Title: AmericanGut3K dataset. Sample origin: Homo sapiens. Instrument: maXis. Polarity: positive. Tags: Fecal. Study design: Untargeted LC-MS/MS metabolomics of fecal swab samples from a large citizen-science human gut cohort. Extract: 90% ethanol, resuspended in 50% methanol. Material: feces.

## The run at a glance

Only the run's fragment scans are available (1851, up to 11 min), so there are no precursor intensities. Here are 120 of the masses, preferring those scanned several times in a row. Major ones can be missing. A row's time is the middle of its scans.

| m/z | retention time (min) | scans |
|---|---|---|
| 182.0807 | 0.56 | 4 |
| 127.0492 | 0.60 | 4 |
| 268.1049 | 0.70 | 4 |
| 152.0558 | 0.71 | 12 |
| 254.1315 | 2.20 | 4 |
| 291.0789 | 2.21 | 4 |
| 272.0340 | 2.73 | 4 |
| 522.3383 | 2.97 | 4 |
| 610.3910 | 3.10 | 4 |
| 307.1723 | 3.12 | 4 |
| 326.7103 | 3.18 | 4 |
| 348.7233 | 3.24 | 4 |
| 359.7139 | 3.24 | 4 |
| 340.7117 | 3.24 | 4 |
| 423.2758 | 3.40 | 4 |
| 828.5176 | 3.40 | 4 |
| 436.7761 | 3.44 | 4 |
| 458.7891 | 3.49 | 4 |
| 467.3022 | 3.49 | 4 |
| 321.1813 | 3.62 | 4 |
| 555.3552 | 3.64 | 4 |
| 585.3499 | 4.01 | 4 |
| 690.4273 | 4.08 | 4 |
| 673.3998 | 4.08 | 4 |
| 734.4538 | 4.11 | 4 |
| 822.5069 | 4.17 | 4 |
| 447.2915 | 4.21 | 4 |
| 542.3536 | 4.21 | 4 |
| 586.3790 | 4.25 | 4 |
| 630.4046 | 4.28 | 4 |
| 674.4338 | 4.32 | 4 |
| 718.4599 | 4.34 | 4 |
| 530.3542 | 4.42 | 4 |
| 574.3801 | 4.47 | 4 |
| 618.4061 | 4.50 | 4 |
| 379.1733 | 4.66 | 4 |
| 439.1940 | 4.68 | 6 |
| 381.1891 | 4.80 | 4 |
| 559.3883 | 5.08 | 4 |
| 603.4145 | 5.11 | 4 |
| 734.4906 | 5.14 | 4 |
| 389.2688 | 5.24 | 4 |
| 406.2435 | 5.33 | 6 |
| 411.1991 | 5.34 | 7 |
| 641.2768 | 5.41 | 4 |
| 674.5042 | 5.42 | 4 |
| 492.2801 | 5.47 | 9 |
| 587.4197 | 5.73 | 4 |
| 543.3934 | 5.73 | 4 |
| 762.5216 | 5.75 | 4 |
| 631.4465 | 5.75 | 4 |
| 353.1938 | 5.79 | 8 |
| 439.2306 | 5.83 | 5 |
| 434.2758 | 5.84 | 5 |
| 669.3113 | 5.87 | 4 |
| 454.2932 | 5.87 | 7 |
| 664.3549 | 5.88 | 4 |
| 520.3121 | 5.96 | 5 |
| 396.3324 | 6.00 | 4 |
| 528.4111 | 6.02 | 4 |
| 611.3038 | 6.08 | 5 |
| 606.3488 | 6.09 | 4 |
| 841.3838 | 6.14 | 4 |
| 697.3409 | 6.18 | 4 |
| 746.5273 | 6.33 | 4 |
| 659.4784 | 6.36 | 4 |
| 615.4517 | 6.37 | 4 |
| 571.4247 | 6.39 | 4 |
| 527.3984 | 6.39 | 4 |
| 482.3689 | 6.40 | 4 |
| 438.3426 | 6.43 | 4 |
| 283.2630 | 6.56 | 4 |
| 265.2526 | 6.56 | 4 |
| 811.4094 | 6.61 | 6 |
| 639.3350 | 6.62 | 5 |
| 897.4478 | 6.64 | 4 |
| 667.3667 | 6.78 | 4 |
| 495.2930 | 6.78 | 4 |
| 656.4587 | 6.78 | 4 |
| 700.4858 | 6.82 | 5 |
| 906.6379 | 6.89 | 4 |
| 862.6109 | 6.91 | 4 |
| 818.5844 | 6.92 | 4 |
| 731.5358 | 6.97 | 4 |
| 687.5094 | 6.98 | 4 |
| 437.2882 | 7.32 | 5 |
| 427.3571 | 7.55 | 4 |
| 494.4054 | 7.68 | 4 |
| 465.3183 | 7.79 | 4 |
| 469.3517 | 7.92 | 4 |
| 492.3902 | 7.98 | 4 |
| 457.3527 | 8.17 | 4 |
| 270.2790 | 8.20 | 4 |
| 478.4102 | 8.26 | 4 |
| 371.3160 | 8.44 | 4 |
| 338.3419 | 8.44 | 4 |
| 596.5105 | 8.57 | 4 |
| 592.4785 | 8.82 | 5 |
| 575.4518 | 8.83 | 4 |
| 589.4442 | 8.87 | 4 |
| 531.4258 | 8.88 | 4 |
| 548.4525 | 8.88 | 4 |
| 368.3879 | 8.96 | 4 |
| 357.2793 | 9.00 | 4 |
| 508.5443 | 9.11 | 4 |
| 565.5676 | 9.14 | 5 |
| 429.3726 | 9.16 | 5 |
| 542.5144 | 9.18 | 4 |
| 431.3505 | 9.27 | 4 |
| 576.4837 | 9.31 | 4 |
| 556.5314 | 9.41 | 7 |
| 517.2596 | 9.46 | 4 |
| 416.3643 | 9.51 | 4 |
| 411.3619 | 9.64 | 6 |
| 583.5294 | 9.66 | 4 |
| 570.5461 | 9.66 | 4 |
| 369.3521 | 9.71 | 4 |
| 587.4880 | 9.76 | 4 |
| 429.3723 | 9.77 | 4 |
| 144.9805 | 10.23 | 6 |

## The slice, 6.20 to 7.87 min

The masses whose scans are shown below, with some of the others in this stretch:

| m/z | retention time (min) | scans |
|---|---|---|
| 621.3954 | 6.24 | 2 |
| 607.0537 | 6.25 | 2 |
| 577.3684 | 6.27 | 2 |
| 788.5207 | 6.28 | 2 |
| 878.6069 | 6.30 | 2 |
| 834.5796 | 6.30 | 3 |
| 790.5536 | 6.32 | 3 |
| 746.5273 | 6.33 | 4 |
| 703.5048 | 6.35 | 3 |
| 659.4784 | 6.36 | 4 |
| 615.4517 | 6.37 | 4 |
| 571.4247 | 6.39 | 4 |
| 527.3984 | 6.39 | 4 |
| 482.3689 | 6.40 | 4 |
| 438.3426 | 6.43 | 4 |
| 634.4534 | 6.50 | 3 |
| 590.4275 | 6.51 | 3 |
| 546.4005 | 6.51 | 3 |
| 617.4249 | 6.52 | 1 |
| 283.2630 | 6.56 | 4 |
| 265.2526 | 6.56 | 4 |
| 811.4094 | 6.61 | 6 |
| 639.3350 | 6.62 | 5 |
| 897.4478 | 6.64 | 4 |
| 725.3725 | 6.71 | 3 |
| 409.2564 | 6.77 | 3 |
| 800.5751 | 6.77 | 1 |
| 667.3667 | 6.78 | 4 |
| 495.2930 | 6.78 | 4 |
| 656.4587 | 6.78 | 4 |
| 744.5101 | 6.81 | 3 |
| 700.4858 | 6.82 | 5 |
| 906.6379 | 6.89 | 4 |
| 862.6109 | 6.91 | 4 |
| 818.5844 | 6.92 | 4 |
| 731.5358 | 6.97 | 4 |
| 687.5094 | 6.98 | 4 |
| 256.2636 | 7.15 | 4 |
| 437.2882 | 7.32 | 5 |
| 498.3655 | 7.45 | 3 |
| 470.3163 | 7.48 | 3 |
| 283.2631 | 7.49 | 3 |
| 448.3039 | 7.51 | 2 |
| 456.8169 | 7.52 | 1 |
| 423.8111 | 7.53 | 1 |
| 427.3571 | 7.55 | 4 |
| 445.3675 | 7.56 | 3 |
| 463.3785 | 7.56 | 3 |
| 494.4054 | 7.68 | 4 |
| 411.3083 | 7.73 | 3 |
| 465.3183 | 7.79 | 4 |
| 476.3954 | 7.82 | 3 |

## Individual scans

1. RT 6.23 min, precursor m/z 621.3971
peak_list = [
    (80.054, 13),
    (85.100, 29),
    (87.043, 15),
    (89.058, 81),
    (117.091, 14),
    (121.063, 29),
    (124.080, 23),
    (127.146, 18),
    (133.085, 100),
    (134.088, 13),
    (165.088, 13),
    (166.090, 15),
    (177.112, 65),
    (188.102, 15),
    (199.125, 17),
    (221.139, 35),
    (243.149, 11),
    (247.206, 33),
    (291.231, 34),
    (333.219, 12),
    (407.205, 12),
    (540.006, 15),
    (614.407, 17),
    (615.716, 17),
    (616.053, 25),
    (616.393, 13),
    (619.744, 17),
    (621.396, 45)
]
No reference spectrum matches. No formula scored well. Small ions: 87.043 C4H7O2+, 85.100 C6H13+.

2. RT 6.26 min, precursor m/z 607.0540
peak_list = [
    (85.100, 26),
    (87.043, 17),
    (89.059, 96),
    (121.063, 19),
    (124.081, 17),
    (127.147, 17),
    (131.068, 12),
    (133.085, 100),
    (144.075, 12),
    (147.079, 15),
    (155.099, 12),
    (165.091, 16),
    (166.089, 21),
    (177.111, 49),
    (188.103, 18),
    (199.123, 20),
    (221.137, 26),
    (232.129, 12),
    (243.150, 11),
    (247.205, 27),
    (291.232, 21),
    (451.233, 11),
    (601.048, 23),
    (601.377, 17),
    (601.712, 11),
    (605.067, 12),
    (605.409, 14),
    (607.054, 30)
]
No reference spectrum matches. No formula scored well. Small ions: 89.059 C4H9O2+, 87.043 C4H7O2+, 85.100 C6H13+.

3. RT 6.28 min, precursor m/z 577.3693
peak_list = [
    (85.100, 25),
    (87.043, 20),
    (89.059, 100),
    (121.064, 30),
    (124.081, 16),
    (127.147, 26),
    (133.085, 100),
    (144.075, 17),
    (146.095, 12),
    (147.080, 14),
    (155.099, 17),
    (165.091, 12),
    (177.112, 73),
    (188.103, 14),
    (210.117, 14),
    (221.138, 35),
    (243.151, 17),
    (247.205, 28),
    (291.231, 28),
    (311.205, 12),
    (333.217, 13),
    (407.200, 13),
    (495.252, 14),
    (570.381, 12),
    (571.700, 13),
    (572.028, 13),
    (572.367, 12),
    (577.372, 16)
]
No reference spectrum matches. No formula scored well. Small ions: 146.095 C10H12N+, 127.147 C9H19+, 89.059 C4H9O2+.

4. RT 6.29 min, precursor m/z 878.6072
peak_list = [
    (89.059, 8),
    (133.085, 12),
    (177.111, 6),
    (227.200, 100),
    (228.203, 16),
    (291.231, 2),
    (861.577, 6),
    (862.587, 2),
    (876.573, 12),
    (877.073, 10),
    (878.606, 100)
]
Likely CCCCCCCCCCCC(=O)OCCOCCOCCOCCOCCOCCOCCOCCOCCOCCOCCOCCOCCOCCOCCO or a close isomer (C42H84O17, [M+NH4]+). Class: Fatty Acyls.
Peaks: 89.059 C4H9O2+; 133.085 C6H13O3+; 227.200 C14H27O2+; 861.577 C42H85O17+ (loss of NH3); 878.606 C42H88NO17+ (precursor)

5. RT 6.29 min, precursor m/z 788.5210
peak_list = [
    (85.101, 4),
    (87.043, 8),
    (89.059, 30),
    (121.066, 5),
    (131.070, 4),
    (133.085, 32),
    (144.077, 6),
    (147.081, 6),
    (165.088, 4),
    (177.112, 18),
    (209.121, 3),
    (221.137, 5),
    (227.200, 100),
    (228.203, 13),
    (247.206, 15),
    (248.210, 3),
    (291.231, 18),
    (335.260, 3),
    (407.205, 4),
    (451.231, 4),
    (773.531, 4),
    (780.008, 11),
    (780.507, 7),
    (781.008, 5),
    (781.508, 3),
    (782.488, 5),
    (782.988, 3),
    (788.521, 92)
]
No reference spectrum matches. No formula scored well. Small ions: 89.059 C4H9O2+, 87.043 C4H7O2+.

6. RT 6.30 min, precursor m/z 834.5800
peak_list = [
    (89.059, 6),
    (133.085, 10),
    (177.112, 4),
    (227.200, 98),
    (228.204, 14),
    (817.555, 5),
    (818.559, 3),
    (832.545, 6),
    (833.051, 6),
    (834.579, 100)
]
Likely CCCCCCCCCCCC(=O)OCCOCCOCCOCCOCCOCCOCCOCCOCCOCCOCCOCCOCCOCCO or a close isomer (C40H80O16, [M+NH4]+). Class: Fatty Acyls.
Peaks: 89.059 C4H9O2+; 133.085 C6H13O3+; 227.200 C14H27O2+; 817.555 C40H81O16+ (loss of NH3); 834.579 C40H84NO16+ (precursor)

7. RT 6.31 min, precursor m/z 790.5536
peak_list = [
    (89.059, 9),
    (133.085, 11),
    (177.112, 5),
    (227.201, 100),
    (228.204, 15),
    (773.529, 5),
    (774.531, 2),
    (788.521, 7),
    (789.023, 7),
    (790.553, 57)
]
Likely CCCCCCCCCCCC(=O)OCCOCCOCCOCCOCCOCCOCCOCCOCCOCCOCCOCCOCCO or a close isomer (C38H76O15, [M+NH4]+). Class: Fatty Acyls.
Peaks: 89.059 C4H9O2+; 133.085 C6H13O3+; 227.201 C14H27O2+; 773.529 C38H77O15+ (loss of NH3); 790.553 C38H80NO15+ (precursor)

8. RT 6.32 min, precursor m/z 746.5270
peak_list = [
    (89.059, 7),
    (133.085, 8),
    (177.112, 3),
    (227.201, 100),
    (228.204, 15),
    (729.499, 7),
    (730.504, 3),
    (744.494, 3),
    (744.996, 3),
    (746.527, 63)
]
Likely CCCCCCCCCCCC(=O)OCCOCCOCCOCCOCCOCCOCCOCCOCCOCCOCCOCCO or a close isomer (C36H72O14, [M+NH4]+). Class: Fatty Acyls.
Peaks: 89.059 C4H9O2+; 133.085 C6H13O3+; 227.201 C14H27O2+; 729.499 C36H73O14+ (loss of NH3); 746.527 C36H76NO14+ (precursor)

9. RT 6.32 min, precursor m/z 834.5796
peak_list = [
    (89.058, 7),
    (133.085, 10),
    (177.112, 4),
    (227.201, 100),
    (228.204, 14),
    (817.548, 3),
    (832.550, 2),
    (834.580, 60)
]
Likely CCCCCCCCCCCC(=O)OCCOCCOCCOCCOCCOCCOCCOCCOCCOCCOCCOCCOCCOCCO or a close isomer (C40H80O16, [M+NH4]+). Class: Fatty Acyls.
Peaks: 89.058 C4H9O2+; 133.085 C6H13O3+; 227.201 C14H27O2+; 834.580 C40H84NO16+ (precursor)

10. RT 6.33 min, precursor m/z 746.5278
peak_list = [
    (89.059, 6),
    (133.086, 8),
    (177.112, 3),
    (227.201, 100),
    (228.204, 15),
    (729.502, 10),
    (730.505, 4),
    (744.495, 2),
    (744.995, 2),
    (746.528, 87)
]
Likely CCCCCCCCCCCC(=O)OCCOCCOCCOCCOCCOCCOCCOCCOCCOCCOCCOCCO or a close isomer (C36H72O14, [M+NH4]+). Class: Fatty Acyls.
Peaks: 89.059 C4H9O2+; 133.086 C6H13O3+; 227.201 C14H27O2+; 729.502 C36H73O14+ (loss of NH3); 746.528 C36H76NO14+ (precursor)

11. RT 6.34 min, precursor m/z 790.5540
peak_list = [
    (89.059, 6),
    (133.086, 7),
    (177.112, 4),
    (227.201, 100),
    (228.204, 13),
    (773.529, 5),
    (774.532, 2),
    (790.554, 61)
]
Likely CCCCCCCCCCCC(=O)OCCOCCOCCOCCOCCOCCOCCOCCOCCOCCOCCOCCOCCO or a close isomer (C38H76O15, [M+NH4]+). Class: Fatty Acyls.
Peaks: 89.059 C4H9O2+; 133.086 C6H13O3+; 227.201 C14H27O2+; 773.529 C38H77O15+ (loss of NH3); 790.554 C38H80NO15+ (precursor)

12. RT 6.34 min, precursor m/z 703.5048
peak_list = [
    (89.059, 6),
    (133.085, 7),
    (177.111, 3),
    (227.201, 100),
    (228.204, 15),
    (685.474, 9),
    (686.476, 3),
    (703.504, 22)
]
Ion formula probably C34H72NO13+. What was isolated is the M+1 isotope of that ion.

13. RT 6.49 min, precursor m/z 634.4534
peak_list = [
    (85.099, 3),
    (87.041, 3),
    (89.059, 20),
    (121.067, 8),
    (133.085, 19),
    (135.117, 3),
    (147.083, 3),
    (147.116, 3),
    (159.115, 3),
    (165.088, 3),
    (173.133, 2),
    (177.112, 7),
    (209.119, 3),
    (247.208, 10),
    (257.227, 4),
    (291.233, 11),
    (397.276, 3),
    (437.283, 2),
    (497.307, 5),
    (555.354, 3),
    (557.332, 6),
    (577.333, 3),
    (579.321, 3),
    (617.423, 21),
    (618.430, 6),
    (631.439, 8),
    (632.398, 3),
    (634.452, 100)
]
Nonoxynol-9, CCCCCCCCCc1ccc(OCCOCCOCCOCCOCCOCCOCCOCCOCCO)cc1 or a close isomer (C33H60O10, [M+NH4]+).
Ranked candidates for C33H60O10 [M+NH4]+: Nonoxynol-9, CCCCCCCCCc1ccc(OCCOCCOCCOCCOCCOCCOCCOCCOCCO)cc1: 0.43; CCCCCCC(C)(C)c1ccc(OCCOCCOCCOCCOCCOCCOCCOCCOCCO)cc1: 0.08; CCC(C)CC(C)(CC)c1ccc(OCCOCCOCCOCCOCCOCCOCCOCCOCCO)cc1: 0.04; other: 0.45
Peaks: 89.059 C4H9O2+; 133.085 C6H13O3+; 135.117 C10H15+; 147.116 C11H15+; 173.133 C13H17+; 209.119 C15H15N+•; 257.227 C19H29+; 291.233 C19H31O2+; 617.423 C33H61O10+ (loss of NH3); 634.452 C33H64NO10+ (precursor)

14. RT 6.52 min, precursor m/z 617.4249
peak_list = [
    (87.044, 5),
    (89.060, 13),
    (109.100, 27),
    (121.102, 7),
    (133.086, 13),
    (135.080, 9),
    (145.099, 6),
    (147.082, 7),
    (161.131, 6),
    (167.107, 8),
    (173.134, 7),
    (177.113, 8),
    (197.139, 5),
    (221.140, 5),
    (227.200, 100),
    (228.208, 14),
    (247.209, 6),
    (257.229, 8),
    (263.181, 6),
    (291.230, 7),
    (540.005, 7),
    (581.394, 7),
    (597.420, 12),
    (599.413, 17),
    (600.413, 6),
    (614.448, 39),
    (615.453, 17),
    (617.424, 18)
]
Elutes with scan 13, and together they fit one molecule, C33H60O10, as [M+NH4]+ there and [M+H]+ here. That would make the ion C33H61O10+.
Peaks: 87.044 C4H7O2+; 89.060 C4H9O2+; 133.086 C6H13O3+; 135.080 C9H11O+; 227.200 C14H27O2+; 291.230 C19H31O2+; 599.413 C33H59O9+ (loss of H2O); 617.424 C33H61O10+ (precursor)

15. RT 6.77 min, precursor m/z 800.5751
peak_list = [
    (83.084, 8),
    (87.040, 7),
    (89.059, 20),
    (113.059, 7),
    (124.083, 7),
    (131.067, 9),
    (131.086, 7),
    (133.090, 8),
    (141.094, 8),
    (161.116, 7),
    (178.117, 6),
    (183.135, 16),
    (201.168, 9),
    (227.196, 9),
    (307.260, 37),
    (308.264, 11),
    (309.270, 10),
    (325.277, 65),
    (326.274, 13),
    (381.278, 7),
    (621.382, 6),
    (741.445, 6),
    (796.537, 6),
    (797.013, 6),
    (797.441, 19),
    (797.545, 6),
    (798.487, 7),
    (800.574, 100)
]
Ion formula probably C48H79O9+. What was isolated is the M+1 isotope of that ion.

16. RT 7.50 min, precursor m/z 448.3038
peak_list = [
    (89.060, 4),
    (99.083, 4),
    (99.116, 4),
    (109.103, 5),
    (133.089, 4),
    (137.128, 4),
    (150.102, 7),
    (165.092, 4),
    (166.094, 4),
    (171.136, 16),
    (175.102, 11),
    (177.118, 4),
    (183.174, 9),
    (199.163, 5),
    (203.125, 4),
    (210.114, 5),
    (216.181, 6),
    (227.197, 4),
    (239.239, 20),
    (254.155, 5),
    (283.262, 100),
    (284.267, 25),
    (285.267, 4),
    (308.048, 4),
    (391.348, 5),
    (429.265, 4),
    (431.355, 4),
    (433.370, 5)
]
Ion formula probably C26H42NO5+. This scan alone may not settle the call.
Peaks: 183.174 C12H23O+; 283.262 C18H35O2+

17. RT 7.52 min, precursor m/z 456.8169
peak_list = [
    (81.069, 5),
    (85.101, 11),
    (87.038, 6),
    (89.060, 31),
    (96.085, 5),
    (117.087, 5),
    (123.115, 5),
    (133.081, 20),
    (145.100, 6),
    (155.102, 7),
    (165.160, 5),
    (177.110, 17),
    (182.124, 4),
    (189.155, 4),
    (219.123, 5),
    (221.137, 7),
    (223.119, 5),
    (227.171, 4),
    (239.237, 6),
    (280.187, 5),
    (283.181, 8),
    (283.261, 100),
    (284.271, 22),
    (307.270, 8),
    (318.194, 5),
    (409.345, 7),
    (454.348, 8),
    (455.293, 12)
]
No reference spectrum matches. No formula scored well. Small ions: 89.060 C4H9O2+, 85.101 C6H13+.

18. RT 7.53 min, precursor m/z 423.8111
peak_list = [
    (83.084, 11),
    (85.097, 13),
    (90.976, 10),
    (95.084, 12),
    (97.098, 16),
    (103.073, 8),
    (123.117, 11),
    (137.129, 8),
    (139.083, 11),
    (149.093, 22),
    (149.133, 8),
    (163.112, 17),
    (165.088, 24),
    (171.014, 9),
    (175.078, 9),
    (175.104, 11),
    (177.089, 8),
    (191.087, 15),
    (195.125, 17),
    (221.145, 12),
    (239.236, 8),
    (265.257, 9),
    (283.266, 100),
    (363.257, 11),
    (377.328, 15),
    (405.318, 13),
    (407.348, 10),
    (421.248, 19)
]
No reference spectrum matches. No formula scored well. Small ions: 163.112 C11H15O+, 149.133 C11H17+, 123.117 C9H15+.

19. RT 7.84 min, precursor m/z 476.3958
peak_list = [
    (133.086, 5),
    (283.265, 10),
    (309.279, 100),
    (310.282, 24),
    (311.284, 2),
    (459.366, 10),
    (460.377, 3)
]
Ion formula C26H54NO6+; adduct and structure open. Some main peaks are unassigned, so the spectrum may be mixed.

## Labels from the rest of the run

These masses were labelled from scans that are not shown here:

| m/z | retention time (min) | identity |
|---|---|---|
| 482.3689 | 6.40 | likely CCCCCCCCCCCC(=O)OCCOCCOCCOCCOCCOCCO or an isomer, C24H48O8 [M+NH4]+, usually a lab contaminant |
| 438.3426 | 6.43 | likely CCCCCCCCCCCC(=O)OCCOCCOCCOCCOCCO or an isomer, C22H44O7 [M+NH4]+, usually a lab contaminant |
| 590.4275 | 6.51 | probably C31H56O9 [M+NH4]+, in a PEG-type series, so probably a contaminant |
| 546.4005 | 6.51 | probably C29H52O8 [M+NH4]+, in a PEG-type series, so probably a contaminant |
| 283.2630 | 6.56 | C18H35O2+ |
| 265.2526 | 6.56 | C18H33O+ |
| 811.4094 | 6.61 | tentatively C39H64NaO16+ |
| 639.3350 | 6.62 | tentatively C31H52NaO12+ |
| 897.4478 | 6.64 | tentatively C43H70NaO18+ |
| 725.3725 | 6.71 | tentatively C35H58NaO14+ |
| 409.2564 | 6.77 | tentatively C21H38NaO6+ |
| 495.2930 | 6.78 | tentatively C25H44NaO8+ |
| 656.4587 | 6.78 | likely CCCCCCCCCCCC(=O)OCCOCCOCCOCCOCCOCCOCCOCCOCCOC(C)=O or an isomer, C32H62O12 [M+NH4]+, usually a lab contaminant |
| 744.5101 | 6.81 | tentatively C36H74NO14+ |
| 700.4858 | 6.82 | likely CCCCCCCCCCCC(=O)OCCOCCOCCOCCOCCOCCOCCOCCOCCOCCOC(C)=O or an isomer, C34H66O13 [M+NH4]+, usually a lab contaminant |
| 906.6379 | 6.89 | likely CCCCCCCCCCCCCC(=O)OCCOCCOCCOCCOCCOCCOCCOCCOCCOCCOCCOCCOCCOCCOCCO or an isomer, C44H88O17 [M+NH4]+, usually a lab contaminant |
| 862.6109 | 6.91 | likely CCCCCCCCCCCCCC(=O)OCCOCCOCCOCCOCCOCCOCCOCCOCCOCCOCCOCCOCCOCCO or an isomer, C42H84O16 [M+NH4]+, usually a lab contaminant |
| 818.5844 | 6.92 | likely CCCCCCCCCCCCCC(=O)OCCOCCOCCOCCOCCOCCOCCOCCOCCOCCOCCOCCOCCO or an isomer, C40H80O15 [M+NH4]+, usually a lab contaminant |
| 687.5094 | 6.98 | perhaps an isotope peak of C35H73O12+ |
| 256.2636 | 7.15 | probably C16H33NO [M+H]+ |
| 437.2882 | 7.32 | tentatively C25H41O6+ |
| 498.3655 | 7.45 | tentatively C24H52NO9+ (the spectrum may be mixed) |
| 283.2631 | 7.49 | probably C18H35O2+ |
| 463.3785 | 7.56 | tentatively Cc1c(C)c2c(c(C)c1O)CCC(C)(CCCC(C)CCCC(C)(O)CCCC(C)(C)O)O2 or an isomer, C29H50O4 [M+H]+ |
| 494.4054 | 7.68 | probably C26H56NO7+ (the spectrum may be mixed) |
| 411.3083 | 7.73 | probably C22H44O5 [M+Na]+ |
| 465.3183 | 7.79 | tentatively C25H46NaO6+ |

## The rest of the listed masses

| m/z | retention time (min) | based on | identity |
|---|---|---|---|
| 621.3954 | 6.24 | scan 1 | not assigned |
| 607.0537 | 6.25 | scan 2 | not assigned |
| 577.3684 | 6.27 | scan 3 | not assigned |
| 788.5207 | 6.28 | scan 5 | not assigned |
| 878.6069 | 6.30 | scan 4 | likely CCCCCCCCCCCC(=O)OCCOCCOCCOCCOCCOCCOCCOCCOCCOCCOCCOCCOCCOCCOCCO or an isomer, C42H84O17 [M+NH4]+, usually a lab contaminant |
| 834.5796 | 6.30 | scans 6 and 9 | likely CCCCCCCCCCCC(=O)OCCOCCOCCOCCOCCOCCOCCOCCOCCOCCOCCOCCOCCOCCO or an isomer, C40H80O16 [M+NH4]+, usually a lab contaminant |
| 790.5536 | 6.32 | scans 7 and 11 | likely CCCCCCCCCCCC(=O)OCCOCCOCCOCCOCCOCCOCCOCCOCCOCCOCCOCCOCCO or an isomer, C38H76O15 [M+NH4]+, usually a lab contaminant |
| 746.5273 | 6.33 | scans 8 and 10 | likely CCCCCCCCCCCC(=O)OCCOCCOCCOCCOCCOCCOCCOCCOCCOCCOCCOCCO or an isomer, C36H72O14 [M+NH4]+, usually a lab contaminant |
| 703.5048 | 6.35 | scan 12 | perhaps an isotope peak of C34H72NO13+, in a PEG-type series, so probably a contaminant |
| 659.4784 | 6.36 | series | probably a PEG-type polymer or detergent, in a series with steps of C2H4O |
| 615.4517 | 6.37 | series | probably a PEG-type polymer or detergent, in a series with steps of C2H4O |
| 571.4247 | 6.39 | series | probably a PEG-type polymer or detergent, in a series with steps of C2H4O |
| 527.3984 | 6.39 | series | probably a PEG-type polymer or detergent, in a series with steps of C2H4O |
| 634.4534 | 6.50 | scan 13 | Nonoxynol-9 or an isomer, C33H60O10 [M+NH4]+, usually a lab contaminant |
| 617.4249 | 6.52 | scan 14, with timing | probably [M+H]+ of the molecule that gives 634.4534 (Nonoxynol-9 or an isomer), usually a lab contaminant |
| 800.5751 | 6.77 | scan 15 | perhaps an isotope peak of C48H79O9+ |
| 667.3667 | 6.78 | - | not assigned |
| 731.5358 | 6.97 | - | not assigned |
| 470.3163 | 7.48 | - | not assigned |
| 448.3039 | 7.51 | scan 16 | tentatively C26H42NO5+ |
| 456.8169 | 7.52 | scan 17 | not assigned |
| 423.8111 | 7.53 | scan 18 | not assigned |
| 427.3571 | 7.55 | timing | probably [M+H-2H2O]+ of the molecule that gives 463.3785 (C29H50O4) |
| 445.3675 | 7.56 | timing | probably [M+H-H2O]+ of the molecule that gives 463.3785 (C29H50O4) |
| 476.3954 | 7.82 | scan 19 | probably C26H54NO6+ (the spectrum may be mixed) |

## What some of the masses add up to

- At 6.50 min, 2 masses probably come from one molecule, Nonoxynol-9 or an isomer (C33H60O10), usually a lab contaminant: 634.4534 [M+NH4]+ and 617.4249 [M+H]+.
- At 7.56 min, 3 masses probably come from one molecule, tentatively Cc1c(C)c2c(c(C)c1O)CCC(C)(CCCC(C)CCCC(C)(O)CCCC(C)(C)O)O2 or an isomer (C29H50O4): 463.3785 [M+H]+, 445.3675 [M+H-H2O]+ and 427.3571 [M+H-2H2O]+.